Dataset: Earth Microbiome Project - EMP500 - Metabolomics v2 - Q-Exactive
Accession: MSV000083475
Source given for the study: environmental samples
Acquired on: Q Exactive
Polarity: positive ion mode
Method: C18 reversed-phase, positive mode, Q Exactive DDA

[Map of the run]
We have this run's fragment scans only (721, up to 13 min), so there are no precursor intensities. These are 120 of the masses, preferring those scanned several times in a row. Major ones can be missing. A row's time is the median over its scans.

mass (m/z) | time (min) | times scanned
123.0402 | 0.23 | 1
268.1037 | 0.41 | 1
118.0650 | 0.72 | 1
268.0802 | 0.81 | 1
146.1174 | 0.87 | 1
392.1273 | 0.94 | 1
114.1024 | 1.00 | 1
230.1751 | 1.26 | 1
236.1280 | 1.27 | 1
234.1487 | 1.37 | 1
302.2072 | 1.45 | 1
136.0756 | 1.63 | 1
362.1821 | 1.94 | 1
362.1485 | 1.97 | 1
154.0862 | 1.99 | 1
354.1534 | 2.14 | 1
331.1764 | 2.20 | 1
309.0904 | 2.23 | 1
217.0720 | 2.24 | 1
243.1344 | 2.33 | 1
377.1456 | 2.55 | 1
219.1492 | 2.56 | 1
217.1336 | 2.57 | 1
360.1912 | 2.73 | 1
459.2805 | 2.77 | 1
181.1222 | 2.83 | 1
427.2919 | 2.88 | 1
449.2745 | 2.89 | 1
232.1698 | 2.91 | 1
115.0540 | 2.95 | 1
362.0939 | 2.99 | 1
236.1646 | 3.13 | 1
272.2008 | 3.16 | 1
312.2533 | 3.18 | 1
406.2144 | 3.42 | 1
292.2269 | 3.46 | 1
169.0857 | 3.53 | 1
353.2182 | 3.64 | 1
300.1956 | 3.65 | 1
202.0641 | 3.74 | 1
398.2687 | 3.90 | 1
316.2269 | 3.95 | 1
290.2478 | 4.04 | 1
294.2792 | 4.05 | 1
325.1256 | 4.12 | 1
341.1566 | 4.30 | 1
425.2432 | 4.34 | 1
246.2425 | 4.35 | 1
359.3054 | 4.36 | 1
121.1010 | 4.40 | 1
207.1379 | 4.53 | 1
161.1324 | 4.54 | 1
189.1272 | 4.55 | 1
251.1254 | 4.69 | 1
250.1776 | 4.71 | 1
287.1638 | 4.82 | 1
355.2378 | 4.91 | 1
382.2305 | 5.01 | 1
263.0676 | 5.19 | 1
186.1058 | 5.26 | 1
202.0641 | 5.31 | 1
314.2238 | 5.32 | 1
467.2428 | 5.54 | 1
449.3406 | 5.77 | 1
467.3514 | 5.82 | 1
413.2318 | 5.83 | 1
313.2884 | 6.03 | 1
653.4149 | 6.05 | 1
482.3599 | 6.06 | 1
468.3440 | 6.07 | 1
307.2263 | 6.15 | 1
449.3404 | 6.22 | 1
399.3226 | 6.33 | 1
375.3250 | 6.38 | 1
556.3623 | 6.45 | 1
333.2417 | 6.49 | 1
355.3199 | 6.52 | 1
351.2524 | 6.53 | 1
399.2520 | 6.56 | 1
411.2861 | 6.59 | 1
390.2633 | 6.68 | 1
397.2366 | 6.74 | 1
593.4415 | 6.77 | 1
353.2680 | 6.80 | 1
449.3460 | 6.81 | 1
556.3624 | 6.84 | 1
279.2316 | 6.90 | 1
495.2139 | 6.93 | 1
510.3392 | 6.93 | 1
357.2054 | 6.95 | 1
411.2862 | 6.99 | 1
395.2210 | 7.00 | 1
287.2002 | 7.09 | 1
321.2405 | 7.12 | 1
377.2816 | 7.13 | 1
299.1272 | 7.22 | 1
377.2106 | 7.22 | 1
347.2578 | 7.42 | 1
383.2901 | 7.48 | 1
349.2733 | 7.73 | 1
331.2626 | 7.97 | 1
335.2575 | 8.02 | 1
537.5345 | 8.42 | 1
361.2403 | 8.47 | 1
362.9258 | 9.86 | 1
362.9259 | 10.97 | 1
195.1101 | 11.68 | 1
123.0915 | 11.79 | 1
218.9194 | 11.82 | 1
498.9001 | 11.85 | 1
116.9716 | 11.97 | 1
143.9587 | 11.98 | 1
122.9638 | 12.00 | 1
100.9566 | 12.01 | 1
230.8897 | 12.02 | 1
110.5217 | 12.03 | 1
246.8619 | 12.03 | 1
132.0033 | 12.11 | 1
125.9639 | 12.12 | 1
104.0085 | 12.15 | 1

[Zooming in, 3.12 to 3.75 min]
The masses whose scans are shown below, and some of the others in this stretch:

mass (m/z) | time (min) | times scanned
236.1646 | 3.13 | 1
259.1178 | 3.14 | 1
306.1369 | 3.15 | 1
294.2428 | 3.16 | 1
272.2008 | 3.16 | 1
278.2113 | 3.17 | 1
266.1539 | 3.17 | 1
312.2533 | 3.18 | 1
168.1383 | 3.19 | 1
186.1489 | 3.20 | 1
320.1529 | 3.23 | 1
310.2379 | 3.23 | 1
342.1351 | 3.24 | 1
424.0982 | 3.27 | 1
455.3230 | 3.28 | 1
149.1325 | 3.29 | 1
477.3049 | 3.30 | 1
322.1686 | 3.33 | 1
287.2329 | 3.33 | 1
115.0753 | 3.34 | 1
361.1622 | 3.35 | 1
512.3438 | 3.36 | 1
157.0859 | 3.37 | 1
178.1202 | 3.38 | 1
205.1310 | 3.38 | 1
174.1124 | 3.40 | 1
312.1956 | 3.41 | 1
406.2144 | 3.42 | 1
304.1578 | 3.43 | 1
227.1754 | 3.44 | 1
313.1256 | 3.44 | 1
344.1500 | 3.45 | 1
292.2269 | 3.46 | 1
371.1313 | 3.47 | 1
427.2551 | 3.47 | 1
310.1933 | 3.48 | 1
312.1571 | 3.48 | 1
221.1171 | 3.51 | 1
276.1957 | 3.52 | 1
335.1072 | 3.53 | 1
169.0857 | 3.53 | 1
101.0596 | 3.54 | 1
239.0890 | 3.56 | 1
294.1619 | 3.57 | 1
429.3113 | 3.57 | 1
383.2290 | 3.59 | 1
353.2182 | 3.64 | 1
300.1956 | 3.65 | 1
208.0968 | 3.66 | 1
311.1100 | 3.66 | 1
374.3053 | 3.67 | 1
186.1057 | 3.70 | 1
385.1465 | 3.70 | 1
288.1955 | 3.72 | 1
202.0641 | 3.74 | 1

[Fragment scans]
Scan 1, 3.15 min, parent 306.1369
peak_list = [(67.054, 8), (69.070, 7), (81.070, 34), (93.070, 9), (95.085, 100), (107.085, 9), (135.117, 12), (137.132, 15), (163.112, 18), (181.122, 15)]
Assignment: Ion formula probably C13H24NO5S+. Estimated probability 0.90.
Peaks:
  67.054 C5H7+
  69.070 C5H9+
  81.070 C6H9+
  93.070 C7H9+
  95.085 C7H11+
  107.085 C8H11+ (C5H13NO5S lost)
  135.117 C10H15+ (C3H9NO5S lost)
  137.132 C10H17+ (C3H7NO5S lost)
  163.112 C11H15O+
  181.122 C11H17O2+ (C2H7NO3S lost)

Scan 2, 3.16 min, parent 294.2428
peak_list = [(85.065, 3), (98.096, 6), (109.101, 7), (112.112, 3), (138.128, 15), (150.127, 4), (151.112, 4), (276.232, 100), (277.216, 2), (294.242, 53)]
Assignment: The ion is C18H32NO2+. Estimated probability 1.00.
Peaks:
  98.096 C6H12N+ (C12H20O2 lost)
  109.101 C8H13+ (C10H19NO2 lost)
  138.128 C9H16N+ (C9H16O2 lost)
  276.232 C18H30NO+ (H2O lost)
  294.242 precursor

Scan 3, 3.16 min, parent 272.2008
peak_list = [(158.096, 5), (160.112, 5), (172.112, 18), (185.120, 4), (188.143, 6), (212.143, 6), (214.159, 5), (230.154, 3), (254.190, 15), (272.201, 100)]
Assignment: Likely formula C18H25NO ([M+H]+, ion C18H26NO+). Estimated probability 0.93.
Peaks:
  158.096 C11H12N+ (C7H14O lost)
  160.112 C11H14N+ (C7H12O lost)
  172.112 C12H14N+ (C6H12O lost)
  185.120 C13H15N+•
  188.143 C13H18N+ (C5H8O lost)
  212.143 C15H18N+ (C3H8O lost)
  214.159 C15H20N+ (C3H6O lost)
  230.154 C15H20NO+ (C3H6 lost)
  254.190 C18H24N+ (H2O lost)
  272.201 precursor

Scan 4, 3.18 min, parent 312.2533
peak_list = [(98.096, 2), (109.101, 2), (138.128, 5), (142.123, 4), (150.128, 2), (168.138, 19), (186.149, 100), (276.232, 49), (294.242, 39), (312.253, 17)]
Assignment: Likely formula C18H33NO3 ([M+H]+, ion C18H34NO3+). Estimated probability 0.87.
Peaks:
  138.128 C9H16N+ (C9H18O3 lost)
  168.138 C10H18NO+ (C8H16O2 lost)
  186.149 C10H20NO2+ (C8H14O lost)
  276.232 C18H30NO+ (2 H2O lost)
  294.242 C18H32NO2+ (H2O lost)
  312.253 precursor

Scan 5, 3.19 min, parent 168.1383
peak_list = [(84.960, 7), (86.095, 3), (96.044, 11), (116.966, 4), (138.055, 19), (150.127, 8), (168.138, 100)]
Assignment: Likely formula C10H17NO ([M+H]+, ion C10H18NO+).

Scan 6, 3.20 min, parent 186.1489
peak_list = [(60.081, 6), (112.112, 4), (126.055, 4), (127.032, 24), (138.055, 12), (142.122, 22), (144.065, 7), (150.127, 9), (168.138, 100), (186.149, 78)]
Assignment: The ion is C10H20NO2+. Estimated probability 1.00.
Peaks:
  60.081 C3H10N+ (C7H10O2 lost)
  142.122 C8H16NO+ (C2H4O lost)
  150.127 C10H16N+ (2 H2O lost)
  168.138 C10H18NO+ (H2O lost)
  186.149 precursor

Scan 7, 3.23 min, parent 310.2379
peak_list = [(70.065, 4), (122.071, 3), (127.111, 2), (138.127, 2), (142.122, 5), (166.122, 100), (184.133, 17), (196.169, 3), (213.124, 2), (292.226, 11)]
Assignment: The ion is C18H32NO3+. Estimated probability 1.00.
Peaks:
  142.122 C8H16NO+ (C10H16O2 lost)
  166.122 C10H16NO+ (C8H16O2 lost)
  184.133 C10H18NO2+ (C8H14O lost)
  292.226 C18H30NO2+ (H2O lost)

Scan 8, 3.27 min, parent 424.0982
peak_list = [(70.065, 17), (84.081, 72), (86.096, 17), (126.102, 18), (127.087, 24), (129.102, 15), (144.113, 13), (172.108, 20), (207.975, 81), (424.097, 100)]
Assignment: Low-mass fragments fit 144.113 C6H14N3O+, 127.087 C6H11N2O+, 126.102 C6H12N3+, 86.096 C5H12N+, 84.081 C5H10N+, 70.065 C4H8N+. Possible markers: 86.096 (leucine or isoleucine immonium), 84.081 (lysine or pipecolate immonium), 70.065 (proline immonium).

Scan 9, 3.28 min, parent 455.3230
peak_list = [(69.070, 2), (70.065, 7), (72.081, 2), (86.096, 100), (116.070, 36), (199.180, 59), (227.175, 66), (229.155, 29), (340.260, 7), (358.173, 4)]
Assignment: Likely formula C23H42N4O5 ([M+H]+, ion C23H43N4O5+). Estimated probability 1.00.
Peaks:
  70.065 C4H8N+
  86.096 C5H12N+
  116.070 C5H10NO2+
  199.180 C11H23N2O+
  227.175 C12H23N2O2+
  229.155 C11H21N2O3+
  340.260 C18H34N3O3+ (C5H9NO2 lost)

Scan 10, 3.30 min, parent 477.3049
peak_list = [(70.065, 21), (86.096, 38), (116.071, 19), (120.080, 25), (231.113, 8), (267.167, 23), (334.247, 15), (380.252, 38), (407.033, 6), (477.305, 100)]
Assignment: Comes out with scan 9, and together they fit one molecule, C23H42N4O5, as [M+H]+ there and [M+Na]+ here. Tentatively Ile-Ile-Ile-Pro, CCC(C)C(N)C(=O)NC(C(=O)NC(C(=O)N1CCCC1C(=O)O)C(C)CC)C(C)CC or a related isomer (C23H42N4O5, [M+Na]+). Estimated probability 0.66.
Peaks:
  70.065 C4H8N+
  86.096 C5H12N+
  116.071 C5H10NO2+
  120.080 C8H10N+
  231.113 C13H15N2O2+
  380.252 C18H35N3NaO4+ (C5H7NO lost)
  477.305 precursor

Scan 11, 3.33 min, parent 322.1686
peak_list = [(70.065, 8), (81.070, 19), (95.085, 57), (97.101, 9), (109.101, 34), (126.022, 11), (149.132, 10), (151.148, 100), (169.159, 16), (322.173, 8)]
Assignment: Ion formula probably C14H28NO5S+. A better scan would help confirm this. Estimated probability 0.55.
Peaks:
  70.065 C4H8N+
  81.070 C6H9+
  95.085 C7H11+
  97.101 C7H13+
  109.101 C8H13+
  126.022 C2H8NO3S+ (C12H20O2 lost)
  149.132 C11H17+
  151.148 C11H19+ (C3H9NO5S lost)
  169.159 C11H21O+ (C3H7NO4S lost)

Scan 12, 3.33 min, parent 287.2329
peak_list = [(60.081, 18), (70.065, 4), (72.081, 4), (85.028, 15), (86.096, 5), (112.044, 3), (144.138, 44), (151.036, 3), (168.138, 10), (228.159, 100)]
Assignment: Ion formula probably C15H31N2O3+. Estimated probability 0.69.
Peaks:
  60.081 C3H10N+
  70.065 C4H8N+
  85.028 C4H5O2+
  86.096 C5H12N+
  144.138 C8H18NO+ (C7H13NO2 lost)
  168.138 C10H18NO+ (C5H13NO2 lost)
  228.159 C12H22NO3+ (C3H9N lost)
Chance of each structure for C15H31N2O3 [M]+:
  15% CCCCCCCC(=O)NC(CC(=O)O)C[N+](C)(C)C (in silico)
  85% something else

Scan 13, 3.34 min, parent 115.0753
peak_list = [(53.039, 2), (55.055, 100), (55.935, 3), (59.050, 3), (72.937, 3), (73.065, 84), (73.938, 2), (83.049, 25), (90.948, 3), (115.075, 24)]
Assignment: The ion is C6H11O2+. Estimated probability 1.00.
Peaks:
  55.055 C4H7+ (C2H4O2 lost)
  73.065 C4H9O+ (C2H2O lost)
  83.049 C5H7O+ (CH4O lost)
  115.075 precursor

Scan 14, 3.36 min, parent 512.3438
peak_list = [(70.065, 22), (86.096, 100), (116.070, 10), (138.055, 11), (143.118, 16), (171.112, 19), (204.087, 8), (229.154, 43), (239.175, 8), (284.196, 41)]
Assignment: Likely formula C25H45N5O6 ([M+H]+, ion C25H46N5O6+). Estimated probability 0.90.
Peaks:
  70.065 C4H8N+
  86.096 C5H12N+
  116.070 C5H10NO2+
  138.055 C7H8NO2+
  143.118 C7H15N2O+
  171.112 C8H15N2O2+
  204.087 C8H14NO5+
  229.154 C11H21N2O3+
  239.175 C13H23N2O2+
  284.196 C14H26N3O3+

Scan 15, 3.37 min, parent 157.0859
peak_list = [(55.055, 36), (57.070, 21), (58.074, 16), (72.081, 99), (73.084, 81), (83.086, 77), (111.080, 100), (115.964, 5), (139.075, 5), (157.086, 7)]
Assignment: Likely formula C8H12O3 ([M+H]+, ion C8H13O3+). Estimated probability 0.82.
Peaks:
  55.055 C4H7+ (C4H6O3 lost)
  57.070 C4H9+ (C4H4O3 lost)
  83.086 C6H11+ (C2H2O3 lost)
  111.080 C7H11O+ (CH2O2 lost)
  139.075 C8H11O2+ (H2O lost)
  157.086 precursor

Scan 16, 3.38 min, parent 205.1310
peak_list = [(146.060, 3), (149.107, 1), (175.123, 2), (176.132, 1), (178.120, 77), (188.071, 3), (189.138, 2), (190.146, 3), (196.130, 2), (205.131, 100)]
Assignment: The ion is C10H18N2NaO+. Estimated probability 0.94.
Peaks:
  178.120 C9H17NNaO+ (HCN lost)
  205.131 precursor

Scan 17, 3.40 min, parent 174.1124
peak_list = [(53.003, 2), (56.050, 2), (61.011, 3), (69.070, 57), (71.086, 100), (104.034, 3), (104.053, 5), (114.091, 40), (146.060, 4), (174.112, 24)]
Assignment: Likely formula C8H15NO3 ([M+H]+, ion C8H16NO3+). Estimated probability 0.95.
Peaks:
  69.070 C5H9+ (C3H7NO3 lost)
  71.086 C5H11+ (C3H5NO3 lost)
  114.091 C6H12NO+ (C2H4O2 lost)
  174.112 precursor
Chance of each structure for C8H15NO3 [M+H]+:
  8% 3-(3-methylbutylamino)-3-oxopropanoic acid, CC(C)CCNC(=O)CC(=O)O
  7% 3-(2-methylbutylamino)-3-oxopropanoic acid, CCC(C)CNC(=O)CC(=O)O
  85% something else

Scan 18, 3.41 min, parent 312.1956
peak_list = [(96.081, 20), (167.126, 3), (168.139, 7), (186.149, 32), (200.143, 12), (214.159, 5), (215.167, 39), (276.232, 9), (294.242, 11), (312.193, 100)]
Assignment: Low-mass fragments fit 96.081 C6H10N+. Ranked ion formulas (unconfirmed): C20H26NO2+ 0.49.

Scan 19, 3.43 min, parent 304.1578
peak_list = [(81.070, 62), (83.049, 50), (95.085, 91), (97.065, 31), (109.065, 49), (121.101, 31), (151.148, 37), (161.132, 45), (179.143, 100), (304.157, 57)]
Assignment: Likely formula C14H25NO4S ([M+H]+, ion C14H26NO4S+). Estimated probability 0.87.
Peaks:
  81.070 C6H9+
  83.049 C5H7O+
  95.085 C7H11+
  97.065 C6H9O+
  109.065 C7H9O+ (C7H17NO3S lost)
  121.101 C9H13+ (C5H13NO4S lost)
  151.148 C11H19+ (C3H7NO4S lost)
  161.132 C12H17+
  179.143 C12H19O+ (C2H7NO3S lost)
  304.157 precursor

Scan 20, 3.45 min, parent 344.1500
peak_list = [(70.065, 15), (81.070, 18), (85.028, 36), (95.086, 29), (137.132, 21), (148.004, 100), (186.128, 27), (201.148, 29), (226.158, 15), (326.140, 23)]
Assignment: Likely formula C14H27NO5S ([M+Na]+, ion C14H27NNaO5S+). A better scan would help confirm this. Estimated probability 0.82.
Peaks:
  70.065 C4H8N+
  81.070 C6H9+
  85.028 C4H5O2+
  95.086 C7H11+
  137.132 C10H17+
  186.128 C13H16N+
  201.148 C11H21O3+ (C3H6NNaO2S lost)
  326.140 C14H25NNaO4S+ (H2O lost)

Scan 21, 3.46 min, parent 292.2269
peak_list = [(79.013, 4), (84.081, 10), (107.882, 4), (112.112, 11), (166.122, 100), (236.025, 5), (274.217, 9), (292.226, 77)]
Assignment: Likely formula C18H29NO2 ([M+H]+, ion C18H30NO2+). Estimated probability 0.71.
Peaks:
  84.081 C5H10N+
  112.112 C7H14N+ (C11H16O2 lost)
  166.122 C10H16NO+ (C8H14O lost)
  274.217 C18H28NO+ (H2O lost)
  292.226 precursor

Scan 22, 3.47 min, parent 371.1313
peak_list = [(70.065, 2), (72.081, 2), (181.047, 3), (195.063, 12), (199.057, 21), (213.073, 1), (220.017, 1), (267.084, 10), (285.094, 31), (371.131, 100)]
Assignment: Low-mass fragments fit 72.081 C4H10N+, 70.065 C4H8N+.

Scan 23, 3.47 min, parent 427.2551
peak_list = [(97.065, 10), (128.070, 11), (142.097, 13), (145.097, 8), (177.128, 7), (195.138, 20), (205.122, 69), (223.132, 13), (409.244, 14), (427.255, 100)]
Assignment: Mass differences fit H2O to 409.244. Ranked ion formulas (unconfirmed): C20H35N4O6+ 0.74. Top candidate: [M+H]+ of C20H34N4O6. If C20H35N4O6+: peaks explained: 409.244 C20H33N4O5+, 223.132 C13H19O3+, 205.122 C13H17O2+, 195.138 C12H19O2+, 177.128 C12H17O+, 145.097 C6H13N2O2+, 142.097 C6H12N3O+, 128.070 C6H10NO2+, 97.065 C6H9O+.

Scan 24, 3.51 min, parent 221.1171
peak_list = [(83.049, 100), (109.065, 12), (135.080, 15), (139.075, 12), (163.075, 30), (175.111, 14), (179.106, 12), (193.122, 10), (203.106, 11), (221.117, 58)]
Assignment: The ion is C13H17O3+. Estimated probability 1.00.
Peaks:
  83.049 C5H7O+ (C8H10O2 lost)
  109.065 C7H9O+ (C6H8O2 lost)
  135.080 C9H11O+ (C4H6O2 lost)
  139.075 C8H11O2+ (C5H6O lost)
  163.075 C10H11O2+ (C3H6O lost)
  175.111 C12H15O+ (CH2O2 lost)
  179.106 C11H15O2+ (C2H2O lost)
  193.122 C12H17O2+ (CO lost)
  203.106 C13H15O2+ (H2O lost)
  221.117 precursor

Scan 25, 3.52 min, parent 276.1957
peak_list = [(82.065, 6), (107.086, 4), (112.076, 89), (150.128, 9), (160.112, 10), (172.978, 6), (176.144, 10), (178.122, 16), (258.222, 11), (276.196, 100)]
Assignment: The ion is C17H26NO2+. Estimated probability 1.00.
Peaks:
  82.065 C5H8N+ (C12H18O2 lost)
  107.086 C8H11+ (C9H15NO2 lost)
  112.076 C6H10NO+ (C11H16O lost)
  150.128 C10H16N+ (C7H10O2 lost)
  160.112 C11H14N+ (C6H12O2 lost)
  176.144 C12H18N+ (C5H8O2 lost)
  178.122 C11H16NO+ (C6H10O lost)
  276.196 precursor

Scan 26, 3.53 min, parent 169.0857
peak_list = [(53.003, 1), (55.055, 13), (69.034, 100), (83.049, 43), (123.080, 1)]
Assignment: The ion is C9H13O3+. Estimated probability 1.00.
Peaks:
  55.055 C4H7+ (C5H6O3 lost)
  69.034 C4H5O+ (C5H8O2 lost)
  83.049 C5H7O+ (C4H6O2 lost)

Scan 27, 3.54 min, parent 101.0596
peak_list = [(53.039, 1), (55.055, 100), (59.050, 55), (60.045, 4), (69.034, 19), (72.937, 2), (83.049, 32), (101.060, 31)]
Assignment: Likely formula C5H8O2 ([M+H]+, ion C5H9O2+). Estimated probability 0.96. Class: Lactones.
Peaks:
  55.055 C4H7+ (CH2O2 lost)
  59.050 C3H7O+ (C2H2O lost)
  69.034 C4H5O+ (CH4O lost)
  83.049 C5H7O+ (H2O lost)
  101.060 precursor
Chance of each structure for C5H8O2 [M+H]+:
  24% 5-valerolactone, O=C1CCCCO1
  9% pent-2-enoic acid, CCC=CC(=O)O
  5% 4-ethyloxetan-2-one, CCC1CC(=O)O1
  62% something else

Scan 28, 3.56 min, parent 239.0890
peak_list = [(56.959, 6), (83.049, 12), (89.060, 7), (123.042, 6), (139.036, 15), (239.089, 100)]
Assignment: Ion formula probably C10H16NaO5+. Estimated probability 0.83.
Peaks:
  83.049 C5H7O+ (C5H9NaO4 lost)
  89.060 C4H9O2+ (C6H7NaO3 lost)
  123.042 C5H8NaO2+ (C5H8O3 lost)
  139.036 C5H8NaO3+ (C5H8O2 lost)
  239.089 precursor
Chance of each structure for C10H16O5 [M+Na]+:
  7% C=C(C(=O)OCCC(C)C(=O)O)C(C)O (in silico)
  4% [(2R)-2-(hydroxymethyl)oxolan-3-yl] 4-oxopentanoate, CC(=O)CCC(=O)OC1CCOC1CO
  89% something else

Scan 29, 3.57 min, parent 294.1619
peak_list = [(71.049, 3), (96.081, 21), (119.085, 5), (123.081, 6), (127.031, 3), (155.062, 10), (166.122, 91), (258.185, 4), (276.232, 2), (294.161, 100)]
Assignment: Low-mass fragments fit 166.122 C10H16NO+, 123.081 C8H11O+, 119.085 C9H11+, 96.081 C6H10N+. Ranked ion formulas (unconfirmed): C17H25ClNO+ 0.39.

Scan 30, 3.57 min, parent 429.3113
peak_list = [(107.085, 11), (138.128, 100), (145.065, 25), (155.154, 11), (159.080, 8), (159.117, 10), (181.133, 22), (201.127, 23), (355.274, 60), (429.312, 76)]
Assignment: The ion is C26H41N2O3+. Estimated probability 0.96.
Peaks:
  107.085 C8H11+
  138.128 C9H16N+
  145.065 C10H9O+
  155.154 C9H19N2+
  159.080 C11H11O+
  159.117 C12H15+
  181.133 C10H17N2O+
  201.127 C14H17O+
  355.274 C23H35N2O+ (C3H6O2 lost)
  429.312 precursor

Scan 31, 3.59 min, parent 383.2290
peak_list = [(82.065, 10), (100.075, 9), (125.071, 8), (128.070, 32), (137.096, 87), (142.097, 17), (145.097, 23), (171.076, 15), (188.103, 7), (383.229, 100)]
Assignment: Ion formula probably C18H31N4O5+. Another ion of the same compound would help confirm this. Estimated probability 0.52.
Peaks:
  82.065 C5H8N+
  100.075 C5H10NO+
  125.071 C6H9N2O+
  128.070 C6H10NO2+
  137.096 C9H13O+
  142.097 C6H12N3O+
  145.097 C6H13N2O2+
  171.076 C7H11N2O3+
  188.103 C7H14N3O3+ (C11H17NO2 lost)
  383.229 precursor

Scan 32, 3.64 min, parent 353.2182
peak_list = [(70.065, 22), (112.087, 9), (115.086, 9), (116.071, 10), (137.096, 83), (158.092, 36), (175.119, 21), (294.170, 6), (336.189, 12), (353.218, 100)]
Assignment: Likely formula C17H28N4O4 ([M+H]+, ion C17H29N4O4+). Estimated probability 0.89. Class: Carboxylic acids and derivatives.
Peaks:
  70.065 C4H8N+
  112.087 C5H10N3+
  115.086 C5H11N2O+
  116.071 C5H10NO2+
  137.096 C9H13O+
  158.092 C6H12N3O2+ (C11H17NO2 lost)
  175.119 C6H15N4O2+ (C11H14O2 lost)
  294.170 C16H24NO4+ (CH5N3 lost)
  353.218 precursor
Chance of each structure for C17H28N4O4 [M+H]+:
  18% CCCc1cc(C)c(CCC(=O)NC(CCCNC(=N)N)C(=O)O)o1 (in silico)
  82% something else

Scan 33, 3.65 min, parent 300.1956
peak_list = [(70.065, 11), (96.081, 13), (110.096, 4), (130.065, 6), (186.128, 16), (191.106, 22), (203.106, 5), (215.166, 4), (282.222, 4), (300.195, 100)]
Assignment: The ion is C19H26NO2+. Estimated probability 0.98.
Peaks:
  70.065 C4H8N+
  96.081 C6H10N+
  110.096 C7H12N+ (C12H14O2 lost)
  130.065 C9H8N+ (C10H18O2 lost)
  186.128 C13H16N+ (C6H10O2 lost)
  191.106 C12H15O2+ (C7H11N lost)
  203.106 C13H15O2+ (C6H11N lost)
  215.166 C15H21N+•
  300.195 precursor

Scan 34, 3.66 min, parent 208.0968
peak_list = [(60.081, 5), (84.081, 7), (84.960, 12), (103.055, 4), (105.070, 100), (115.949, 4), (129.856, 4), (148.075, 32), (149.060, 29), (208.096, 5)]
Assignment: Likely formula C11H13NO3 ([M+H]+, ion C11H14NO3+). Estimated probability 0.82.
Peaks:
  60.081 C3H10N+ (C8H4O3 lost)
  84.081 C5H10N+ (C6H4O3 lost)
  105.070 C8H9+ (C3H5NO3 lost)
  148.075 C9H10NO+ (C2H4O2 lost)
  149.060 C9H9O2+ (C2H5NO lost)
  208.096 precursor

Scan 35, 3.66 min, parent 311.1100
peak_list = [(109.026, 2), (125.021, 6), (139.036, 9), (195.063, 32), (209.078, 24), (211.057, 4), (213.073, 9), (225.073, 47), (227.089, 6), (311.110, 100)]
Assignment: Ranked ion formulas (unconfirmed): C13H20NaO7+ 0.75. Top candidate: [M+Na]+ of C13H20O7. If C13H20NaO7+: assigned product ions: 227.089 C9H16NaO5+, 225.073 C9H14NaO5+, 213.073 C8H14NaO5+, 211.057 C8H12NaO5+, 209.078 C9H14NaO4+, 195.063 C8H12NaO4+, 139.036 C5H8NaO3+, 125.021 C4H6NaO3+, 109.026 C4H6NaO2+.

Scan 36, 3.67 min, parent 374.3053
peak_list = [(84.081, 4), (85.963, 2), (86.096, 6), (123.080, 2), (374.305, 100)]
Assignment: The ion is C24H40NO2+. Estimated probability 0.98.
Peaks:
  84.081 C5H10N+
  86.096 C5H12N+
  123.080 C8H11O+
  374.305 precursor
Chance of each structure for C24H39NO2 [M+H]+:
  28% CC12CCC3C(CCC4C(N5CCCCC5)C(O)CCC34C)C1CCC2=O
  13% CC12CCC(O)CC1=CCC1C2CCC2(C)C(O)C(N3CCCCC3)CC12
  11% CC12CC3OC3CC1CCC1C2CCC2(C)C(O)C(N3CCCCC3)CC12
  48% something else

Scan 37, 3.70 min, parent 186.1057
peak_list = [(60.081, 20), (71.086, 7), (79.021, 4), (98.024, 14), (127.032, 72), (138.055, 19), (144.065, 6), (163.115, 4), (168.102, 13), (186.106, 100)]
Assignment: The ion is C8H16N3S+. Possibly formed in the source. Estimated probability 0.95.
Peaks:
  60.081 C3H10N+ (C5H6N2S lost)
  71.086 C5H11+ (C3H5N3S lost)
  127.032 C5H7N2S+ (C3H9N lost)
  186.106 precursor

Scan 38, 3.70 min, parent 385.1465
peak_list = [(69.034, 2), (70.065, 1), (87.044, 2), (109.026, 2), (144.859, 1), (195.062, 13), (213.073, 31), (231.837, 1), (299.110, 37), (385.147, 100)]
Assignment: Likely CC(O)CC(=O)OC(C)CC(=O)OC(C)CC(=O)OC(C)CC(=O)O (C16H26O9, [M+Na]+). Estimated probability 0.75. Class: Carboxylic acids and derivatives.
Peaks:
  69.034 C4H5O+
  87.044 C4H7O2+
  109.026 C4H6NaO2+
  195.062 C8H12NaO4+ (C8H14O5 lost)
  213.073 C8H14NaO5+ (C8H12O4 lost)
  299.110 C12H20NaO7+ (C4H6O2 lost)
  385.147 precursor
Chance of each structure for C16H26O9 [M+Na]+:
  75% CC(O)CC(=O)OC(C)CC(=O)OC(C)CC(=O)OC(C)CC(=O)O
  25% something else

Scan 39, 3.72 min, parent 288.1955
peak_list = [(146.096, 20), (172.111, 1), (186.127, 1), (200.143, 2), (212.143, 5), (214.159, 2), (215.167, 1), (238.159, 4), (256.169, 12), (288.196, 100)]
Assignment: The ion is C18H26NO2+. Estimated probability 0.99.
Peaks:
  146.096 C10H12N+ (C8H14O2 lost)
  172.111 C12H14N+ (C6H12O2 lost)
  186.127 C13H16N+ (C5H10O2 lost)
  200.143 C14H18N+ (C4H8O2 lost)
  212.143 C15H18N+ (C3H8O2 lost)
  214.159 C15H20N+ (C3H6O2 lost)
  238.159 C17H20N+
  256.169 C17H22NO+ (CH4O lost)
  288.196 precursor

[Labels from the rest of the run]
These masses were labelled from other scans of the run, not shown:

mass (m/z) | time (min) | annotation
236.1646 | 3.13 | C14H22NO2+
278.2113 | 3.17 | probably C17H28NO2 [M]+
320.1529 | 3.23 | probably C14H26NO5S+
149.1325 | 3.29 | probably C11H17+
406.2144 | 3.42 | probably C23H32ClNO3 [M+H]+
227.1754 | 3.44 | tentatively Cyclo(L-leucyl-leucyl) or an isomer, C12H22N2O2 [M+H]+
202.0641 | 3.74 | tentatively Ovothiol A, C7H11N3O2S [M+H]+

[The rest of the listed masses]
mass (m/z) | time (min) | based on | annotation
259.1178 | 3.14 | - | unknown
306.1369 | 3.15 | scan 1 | tentatively C13H24NO5S+
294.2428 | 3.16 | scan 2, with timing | probably [M+H-H2O]+ of the molecule that gives 312.2533 (C18H33NO3)
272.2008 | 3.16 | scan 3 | probably C18H25NO [M+H]+
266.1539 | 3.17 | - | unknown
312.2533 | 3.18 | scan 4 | probably C18H33NO3 [M+H]+
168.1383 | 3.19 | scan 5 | probably C10H17NO [M+H]+
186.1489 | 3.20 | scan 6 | C10H20NO2+
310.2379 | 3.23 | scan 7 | C18H32NO3+
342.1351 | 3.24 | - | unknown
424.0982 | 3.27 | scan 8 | unknown
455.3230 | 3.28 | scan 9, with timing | probably [M+H]+ of the molecule that gives 477.3049 (tentatively Ile-Ile-Ile-Pro or an isomer)
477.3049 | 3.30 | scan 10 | tentatively Ile-Ile-Ile-Pro or an isomer, C23H42N4O5 [M+Na]+
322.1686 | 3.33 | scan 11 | tentatively C14H28NO5S+
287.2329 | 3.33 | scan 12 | tentatively C15H31N2O3+
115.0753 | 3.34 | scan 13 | C6H11O2+
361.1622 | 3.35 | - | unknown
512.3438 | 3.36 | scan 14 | probably C25H45N5O6 [M+H]+
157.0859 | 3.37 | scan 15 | probably C8H12O3 [M+H]+
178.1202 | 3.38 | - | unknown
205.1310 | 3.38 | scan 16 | C10H18N2NaO+
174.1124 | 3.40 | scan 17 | probably C8H15NO3 [M+H]+
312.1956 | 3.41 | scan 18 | unknown
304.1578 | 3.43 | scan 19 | probably C14H25NO4S [M+H]+
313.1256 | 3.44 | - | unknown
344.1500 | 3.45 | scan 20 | probably C14H27NO5S [M+Na]+
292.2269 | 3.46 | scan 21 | probably C18H29NO2 [M+H]+
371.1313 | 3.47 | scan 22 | unknown
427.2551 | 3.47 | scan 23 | unknown
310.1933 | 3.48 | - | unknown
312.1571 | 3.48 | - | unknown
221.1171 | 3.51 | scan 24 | C13H17O3+
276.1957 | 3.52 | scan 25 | C17H26NO2+
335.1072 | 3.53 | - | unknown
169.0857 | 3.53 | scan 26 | C9H13O3+
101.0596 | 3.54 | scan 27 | probably C5H8O2 [M+H]+
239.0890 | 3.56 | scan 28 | tentatively C10H16NaO5+
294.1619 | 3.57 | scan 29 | unknown
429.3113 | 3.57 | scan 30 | C26H41N2O3+
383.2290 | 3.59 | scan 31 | tentatively C18H31N4O5+
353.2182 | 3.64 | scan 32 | probably C17H28N4O4 [M+H]+
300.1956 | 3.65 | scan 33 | C19H26NO2+
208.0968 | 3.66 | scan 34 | probably C11H13NO3 [M+H]+
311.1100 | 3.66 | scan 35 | unknown
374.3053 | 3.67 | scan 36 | C24H40NO2+
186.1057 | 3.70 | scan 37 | probably C8H16N3S+
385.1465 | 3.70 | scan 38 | likely CC(O)CC(=O)OC(C)CC(=O)OC(C)CC(=O)OC(C)CC(=O)O, C16H26O9 [M+Na]+
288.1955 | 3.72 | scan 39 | C18H26NO2+

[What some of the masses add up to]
- At 3.18 min, 2 masses probably come from one molecule, C18H33NO3: 312.2533 [M+H]+ and 294.2428 [M+H-H2O]+.
- At 3.30 min, 2 masses probably come from one molecule, tentatively Ile-Ile-Ile-Pro or an isomer (C23H42N4O5): 477.3049 [M+Na]+ and 455.3230 [M+H]+.